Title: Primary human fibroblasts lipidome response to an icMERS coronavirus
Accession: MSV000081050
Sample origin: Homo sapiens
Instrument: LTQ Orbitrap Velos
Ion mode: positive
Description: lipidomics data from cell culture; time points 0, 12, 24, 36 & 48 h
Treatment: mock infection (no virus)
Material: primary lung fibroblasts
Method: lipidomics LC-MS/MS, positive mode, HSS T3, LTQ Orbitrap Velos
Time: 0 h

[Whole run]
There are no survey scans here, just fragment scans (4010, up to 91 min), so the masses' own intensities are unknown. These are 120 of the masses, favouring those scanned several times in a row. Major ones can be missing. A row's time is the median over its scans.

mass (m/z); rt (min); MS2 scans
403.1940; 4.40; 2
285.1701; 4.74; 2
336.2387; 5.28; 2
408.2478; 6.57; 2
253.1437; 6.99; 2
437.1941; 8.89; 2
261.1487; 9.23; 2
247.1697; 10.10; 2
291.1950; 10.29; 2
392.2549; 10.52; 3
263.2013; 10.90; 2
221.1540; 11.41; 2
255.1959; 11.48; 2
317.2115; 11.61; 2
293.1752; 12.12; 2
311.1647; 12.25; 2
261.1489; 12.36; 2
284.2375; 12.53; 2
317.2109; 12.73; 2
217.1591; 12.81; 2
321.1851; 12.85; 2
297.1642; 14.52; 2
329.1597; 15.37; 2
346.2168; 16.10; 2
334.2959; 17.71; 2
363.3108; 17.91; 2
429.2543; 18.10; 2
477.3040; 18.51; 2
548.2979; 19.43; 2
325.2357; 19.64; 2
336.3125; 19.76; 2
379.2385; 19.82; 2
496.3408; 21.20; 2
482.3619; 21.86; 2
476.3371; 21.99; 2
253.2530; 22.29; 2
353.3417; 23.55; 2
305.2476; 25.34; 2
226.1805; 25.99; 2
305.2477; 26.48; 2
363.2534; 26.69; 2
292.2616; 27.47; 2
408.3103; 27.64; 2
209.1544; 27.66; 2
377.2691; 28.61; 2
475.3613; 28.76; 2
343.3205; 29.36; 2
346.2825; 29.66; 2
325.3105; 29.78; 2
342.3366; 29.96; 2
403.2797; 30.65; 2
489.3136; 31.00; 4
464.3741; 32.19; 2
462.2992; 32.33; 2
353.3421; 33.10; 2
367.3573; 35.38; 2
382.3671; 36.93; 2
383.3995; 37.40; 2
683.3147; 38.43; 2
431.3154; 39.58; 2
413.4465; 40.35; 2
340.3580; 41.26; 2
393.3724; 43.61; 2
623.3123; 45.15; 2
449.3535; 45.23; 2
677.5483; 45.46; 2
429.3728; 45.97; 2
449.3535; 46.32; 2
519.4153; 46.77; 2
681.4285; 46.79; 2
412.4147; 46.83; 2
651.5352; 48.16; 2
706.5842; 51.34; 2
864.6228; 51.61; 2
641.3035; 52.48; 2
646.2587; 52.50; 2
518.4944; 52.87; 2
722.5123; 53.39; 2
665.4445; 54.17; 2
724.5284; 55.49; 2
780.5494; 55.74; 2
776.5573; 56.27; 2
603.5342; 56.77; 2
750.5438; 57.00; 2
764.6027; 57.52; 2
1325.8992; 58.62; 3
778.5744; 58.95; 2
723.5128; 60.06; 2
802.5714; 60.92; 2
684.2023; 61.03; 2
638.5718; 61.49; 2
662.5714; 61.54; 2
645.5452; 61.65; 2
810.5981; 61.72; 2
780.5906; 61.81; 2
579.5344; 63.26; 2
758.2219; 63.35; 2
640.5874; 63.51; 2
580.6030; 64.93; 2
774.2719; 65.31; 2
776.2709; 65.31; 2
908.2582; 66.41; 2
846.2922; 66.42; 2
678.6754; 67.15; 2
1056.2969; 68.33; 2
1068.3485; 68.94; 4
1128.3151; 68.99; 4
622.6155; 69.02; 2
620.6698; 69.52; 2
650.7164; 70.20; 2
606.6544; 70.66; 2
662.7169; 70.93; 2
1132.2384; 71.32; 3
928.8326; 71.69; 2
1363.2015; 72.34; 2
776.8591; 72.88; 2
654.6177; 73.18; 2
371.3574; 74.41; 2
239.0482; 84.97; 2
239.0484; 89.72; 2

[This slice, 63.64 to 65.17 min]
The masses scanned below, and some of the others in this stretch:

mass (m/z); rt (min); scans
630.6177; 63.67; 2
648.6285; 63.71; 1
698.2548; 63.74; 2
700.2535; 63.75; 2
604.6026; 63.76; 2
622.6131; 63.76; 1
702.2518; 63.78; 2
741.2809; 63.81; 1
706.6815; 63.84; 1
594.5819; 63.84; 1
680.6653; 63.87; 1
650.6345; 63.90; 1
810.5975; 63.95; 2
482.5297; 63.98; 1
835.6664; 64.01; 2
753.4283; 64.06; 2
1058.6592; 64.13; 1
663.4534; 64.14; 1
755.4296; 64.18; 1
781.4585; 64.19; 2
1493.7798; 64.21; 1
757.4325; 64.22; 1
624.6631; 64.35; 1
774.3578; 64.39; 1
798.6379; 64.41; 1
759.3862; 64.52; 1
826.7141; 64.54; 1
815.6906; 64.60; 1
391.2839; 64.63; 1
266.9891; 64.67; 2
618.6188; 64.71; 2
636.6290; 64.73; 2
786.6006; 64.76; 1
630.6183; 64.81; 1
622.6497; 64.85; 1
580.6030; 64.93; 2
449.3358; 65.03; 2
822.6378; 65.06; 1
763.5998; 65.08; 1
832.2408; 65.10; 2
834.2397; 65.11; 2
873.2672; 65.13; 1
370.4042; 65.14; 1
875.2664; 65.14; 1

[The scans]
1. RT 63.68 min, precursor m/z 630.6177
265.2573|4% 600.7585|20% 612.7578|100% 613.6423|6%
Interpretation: The ion is C42H80NO2+. This scan alone may not settle the call. Some main peaks are unassigned, so the spectrum may be mixed.

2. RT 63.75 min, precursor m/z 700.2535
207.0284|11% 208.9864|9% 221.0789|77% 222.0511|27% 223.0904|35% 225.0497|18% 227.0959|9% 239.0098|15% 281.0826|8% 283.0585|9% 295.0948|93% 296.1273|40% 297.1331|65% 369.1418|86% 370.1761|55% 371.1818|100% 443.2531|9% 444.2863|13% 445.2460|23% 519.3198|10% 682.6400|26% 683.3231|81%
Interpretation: Reads as siloxane background ion. This scan alone may not settle the call.

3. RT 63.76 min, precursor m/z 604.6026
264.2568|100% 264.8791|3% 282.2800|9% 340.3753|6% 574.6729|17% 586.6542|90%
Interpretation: The ion is C40H78NO2+. This scan alone may not settle the call. Some main peaks are unassigned, so the spectrum may be mixed.

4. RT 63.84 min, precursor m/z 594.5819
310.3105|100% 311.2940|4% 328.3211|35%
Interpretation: C38H76NO3+; most likely C38H75NO3 as [M+H]+. No structure assigned. Class: Fatty Acyls.
Peaks: 328.3211 = C20H42NO2+; 311.2940 = C20H39O2+; 310.3105 = C20H40NO+
Chance of each structure for C38H75NO3 [M+H]+: 2-(octadecanoylamino)ethyl octadecanoate, CCCCCCCCCCCCCCCCCC(=O)NCCOC(=O)CCCCCCCCCCCCCCCCC, p=0.18; N-(2-hydroxyethyl)-N-octadecanoyloctadecanamide, CCCCCCCCCCCCCCCCCC(=O)N(CCO)C(=O)CCCCCCCCCCCCCCCCC, p=0.03; not listed, p=0.79

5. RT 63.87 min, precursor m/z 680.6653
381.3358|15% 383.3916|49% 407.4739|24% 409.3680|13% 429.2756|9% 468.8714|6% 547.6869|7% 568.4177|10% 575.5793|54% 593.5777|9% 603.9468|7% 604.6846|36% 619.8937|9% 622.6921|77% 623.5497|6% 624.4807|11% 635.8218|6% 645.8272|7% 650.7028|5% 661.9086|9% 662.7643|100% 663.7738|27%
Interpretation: Reads as inorganic or metal-containing ion.

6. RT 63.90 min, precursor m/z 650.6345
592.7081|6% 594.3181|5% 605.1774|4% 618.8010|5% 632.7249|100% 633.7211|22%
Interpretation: Reads as inorganic or metal-containing ion.

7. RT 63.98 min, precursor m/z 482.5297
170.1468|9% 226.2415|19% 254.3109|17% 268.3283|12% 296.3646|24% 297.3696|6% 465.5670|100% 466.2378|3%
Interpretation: The ion is C32H68NO+. This scan alone may not settle the call. Some main peaks are unassigned, so the spectrum may be mixed.

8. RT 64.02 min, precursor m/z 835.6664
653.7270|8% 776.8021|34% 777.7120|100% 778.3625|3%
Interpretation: The ion is C47H93N2NaO6P+. This scan alone may not settle the call. Some main peaks are unassigned, so the spectrum may be mixed.

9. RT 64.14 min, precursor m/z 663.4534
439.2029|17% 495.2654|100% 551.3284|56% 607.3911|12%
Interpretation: C42H63O4P, seen as [M+H]+. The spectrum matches Tris(2,4-di-tert-butylphenyl)phosphate, CC(C)(C)c1ccc(OP(=O)(Oc2ccc(C(C)(C)C)cc2C(C)(C)C)Oc2ccc(C(C)(C)C)cc2C(C)(C)C)c(C(C)(C)C)c1 (MSI level 2). Belongs to Organic acids and derivatives / Organic phosphoric acids and derivatives.
Peaks: 607.3911 = C38H56O4P+ (loss of C4H8); 551.3284 = C34H48O4P+; 495.2654 = C30H40O4P+; 439.2029 = C26H32O4P+

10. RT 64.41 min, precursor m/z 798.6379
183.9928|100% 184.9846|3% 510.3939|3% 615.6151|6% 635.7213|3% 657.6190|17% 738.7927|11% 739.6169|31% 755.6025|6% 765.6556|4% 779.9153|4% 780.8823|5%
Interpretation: Ion formula probably C46H89NO7P+.
Peaks: 657.6190 = C44H81O3+; 183.9928 = C7H5O4P+•

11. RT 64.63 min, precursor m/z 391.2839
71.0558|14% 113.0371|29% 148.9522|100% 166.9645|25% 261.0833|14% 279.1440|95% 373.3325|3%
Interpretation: Ion formula probably C24H39O4+. This scan alone may not settle the call. Some main peaks are unassigned, so the spectrum may be mixed.

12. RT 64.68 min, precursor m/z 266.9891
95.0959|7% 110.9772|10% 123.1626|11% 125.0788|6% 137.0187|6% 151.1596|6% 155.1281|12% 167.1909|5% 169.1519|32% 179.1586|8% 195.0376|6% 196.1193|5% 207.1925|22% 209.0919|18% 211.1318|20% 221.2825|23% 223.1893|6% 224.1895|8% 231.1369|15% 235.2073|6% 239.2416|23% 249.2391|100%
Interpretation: Reads as inorganic or metal-containing ion. This scan alone may not settle the call.

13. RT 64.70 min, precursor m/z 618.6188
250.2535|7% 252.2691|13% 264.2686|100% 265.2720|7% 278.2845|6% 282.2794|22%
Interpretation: Lipid: Cer 18:1;O2/23:0 (C41H81NO3, [M+H-H2O]+).
Peaks: 282.2794 = C18H36NO+; 278.2845 = C19H36N+; 264.2686 = C18H34N+; 252.2691 = C17H34N+; 250.2535 = C17H32N+

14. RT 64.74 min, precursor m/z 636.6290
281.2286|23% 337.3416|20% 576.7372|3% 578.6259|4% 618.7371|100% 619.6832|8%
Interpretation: Appears at about the same time as scan 13, and together they fit one molecule, C41H81NO3, as [M+H-H2O]+ there and [M+H]+ here. The ion is then C41H82NO3+.

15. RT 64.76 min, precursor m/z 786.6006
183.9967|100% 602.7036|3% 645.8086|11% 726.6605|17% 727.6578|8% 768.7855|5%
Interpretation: Ion formula probably C44H85NO8P+. This scan alone may not settle the call. Some main peaks are unassigned, so the spectrum may be mixed.

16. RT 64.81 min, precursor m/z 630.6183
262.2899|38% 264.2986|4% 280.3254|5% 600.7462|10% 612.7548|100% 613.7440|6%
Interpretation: Reads as inorganic or metal-containing ion.

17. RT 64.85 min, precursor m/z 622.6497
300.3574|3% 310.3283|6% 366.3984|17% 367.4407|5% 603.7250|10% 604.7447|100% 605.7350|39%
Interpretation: Reads as inorganic or metal-containing ion.

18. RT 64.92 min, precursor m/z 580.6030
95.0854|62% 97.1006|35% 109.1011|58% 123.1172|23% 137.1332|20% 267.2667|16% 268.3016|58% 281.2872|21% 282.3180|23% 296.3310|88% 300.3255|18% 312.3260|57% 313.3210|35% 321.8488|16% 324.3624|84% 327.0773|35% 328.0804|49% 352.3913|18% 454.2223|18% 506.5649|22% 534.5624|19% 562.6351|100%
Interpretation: C38H78NO2+; most likely C38H77NO2 as [M+H]+. No structure assigned.

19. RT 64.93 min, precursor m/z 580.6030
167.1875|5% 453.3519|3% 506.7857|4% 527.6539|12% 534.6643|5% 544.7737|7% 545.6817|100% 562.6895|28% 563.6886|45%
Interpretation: The ion is C38H78NO2+. This scan alone may not settle the call. Some main peaks are unassigned, so the spectrum may be mixed.

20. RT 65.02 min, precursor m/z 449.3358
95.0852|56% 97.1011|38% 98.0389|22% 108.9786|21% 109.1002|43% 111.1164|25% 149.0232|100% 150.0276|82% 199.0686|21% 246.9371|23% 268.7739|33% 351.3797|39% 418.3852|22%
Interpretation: Low-mass fragments fit 111.1164 C8H15+, 97.1011 C7H13+, 95.0852 C7H11+.

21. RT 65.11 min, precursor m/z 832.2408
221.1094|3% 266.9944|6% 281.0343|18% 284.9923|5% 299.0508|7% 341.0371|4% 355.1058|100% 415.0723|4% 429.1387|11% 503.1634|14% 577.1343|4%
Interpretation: Reads as siloxane background ion. This scan alone may not settle the call.

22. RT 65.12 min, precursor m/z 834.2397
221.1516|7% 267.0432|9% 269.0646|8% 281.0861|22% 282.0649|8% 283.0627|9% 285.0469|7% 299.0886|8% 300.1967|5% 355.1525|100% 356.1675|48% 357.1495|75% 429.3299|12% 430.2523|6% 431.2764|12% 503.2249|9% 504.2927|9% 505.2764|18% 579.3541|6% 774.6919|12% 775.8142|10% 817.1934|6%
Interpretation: Reads as siloxane background ion. This scan alone may not settle the call.

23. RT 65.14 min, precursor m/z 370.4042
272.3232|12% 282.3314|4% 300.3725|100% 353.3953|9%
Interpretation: Ion formula probably C24H52NO+. This scan alone may not settle the call.

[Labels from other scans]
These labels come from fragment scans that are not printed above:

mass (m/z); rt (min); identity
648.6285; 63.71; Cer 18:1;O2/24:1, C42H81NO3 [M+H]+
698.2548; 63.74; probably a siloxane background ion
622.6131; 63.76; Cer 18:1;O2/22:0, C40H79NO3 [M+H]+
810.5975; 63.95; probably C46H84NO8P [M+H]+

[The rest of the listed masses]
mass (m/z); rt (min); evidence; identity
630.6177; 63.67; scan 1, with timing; probably [M+H-H2O]+ of the molecule that gives 648.6285 (Cer 18:1;O2/24:1)
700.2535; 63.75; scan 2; probably a siloxane background ion
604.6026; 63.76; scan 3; probably C40H78NO2+ (the spectrum may be mixed)
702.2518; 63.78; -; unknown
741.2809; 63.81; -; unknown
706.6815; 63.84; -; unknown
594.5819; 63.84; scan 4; probably C38H75NO3 [M+H]+
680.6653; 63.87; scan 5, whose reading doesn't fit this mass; unknown
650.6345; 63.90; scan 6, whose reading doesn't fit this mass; unknown
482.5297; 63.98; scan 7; probably C32H68NO+ (the spectrum may be mixed)
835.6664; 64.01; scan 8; probably C47H93N2NaO6P+ (the spectrum may be mixed)
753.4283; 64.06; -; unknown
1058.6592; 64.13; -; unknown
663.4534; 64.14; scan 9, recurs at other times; putatively Tris(2,4-di-tert-butylphenyl)phosphate, C42H63O4P [M+H]+, usually a lab contaminant (perhaps background, or a peak's tail)
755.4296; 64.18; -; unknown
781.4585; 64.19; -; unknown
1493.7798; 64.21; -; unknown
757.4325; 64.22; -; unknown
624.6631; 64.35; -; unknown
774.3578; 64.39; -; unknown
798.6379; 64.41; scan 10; tentatively C46H89NO7P+
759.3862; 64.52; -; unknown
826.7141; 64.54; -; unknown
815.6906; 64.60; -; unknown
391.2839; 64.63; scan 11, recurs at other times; tentatively C24H39O4+ (the spectrum may be mixed) (perhaps background, or a peak's tail)
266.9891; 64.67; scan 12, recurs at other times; probably an inorganic or metal-containing ion (perhaps background, or a peak's tail)
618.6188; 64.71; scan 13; Cer 18:1;O2/23:0, C41H81NO3 [M+H-H2O]+
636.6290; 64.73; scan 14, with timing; probably [M+H]+ of the molecule that gives 618.6188 (Cer 18:1;O2/23:0)
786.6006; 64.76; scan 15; tentatively C44H85NO8P+ (the spectrum may be mixed)
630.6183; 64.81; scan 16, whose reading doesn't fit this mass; unknown
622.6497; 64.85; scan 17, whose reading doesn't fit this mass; unknown
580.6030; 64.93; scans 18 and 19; probably C38H77NO2 [M+H]+
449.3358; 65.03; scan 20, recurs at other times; unknown (perhaps background, or a peak's tail)
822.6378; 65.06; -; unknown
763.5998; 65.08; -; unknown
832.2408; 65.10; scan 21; probably a siloxane background ion
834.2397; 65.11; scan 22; probably a siloxane background ion
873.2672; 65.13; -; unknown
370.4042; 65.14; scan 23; tentatively C24H52NO+
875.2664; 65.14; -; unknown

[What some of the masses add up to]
- At 63.71 min, 2 masses probably come from one molecule, Cer 18:1;O2/24:1 (C42H81NO3): 648.6285 [M+H]+ and 630.6177 [M+H-H2O]+.
- At 64.71 min, 2 masses probably come from one molecule, Cer 18:1;O2/23:0 (C41H81NO3): 618.6188 [M+H-H2O]+ and 636.6290 [M+H]+.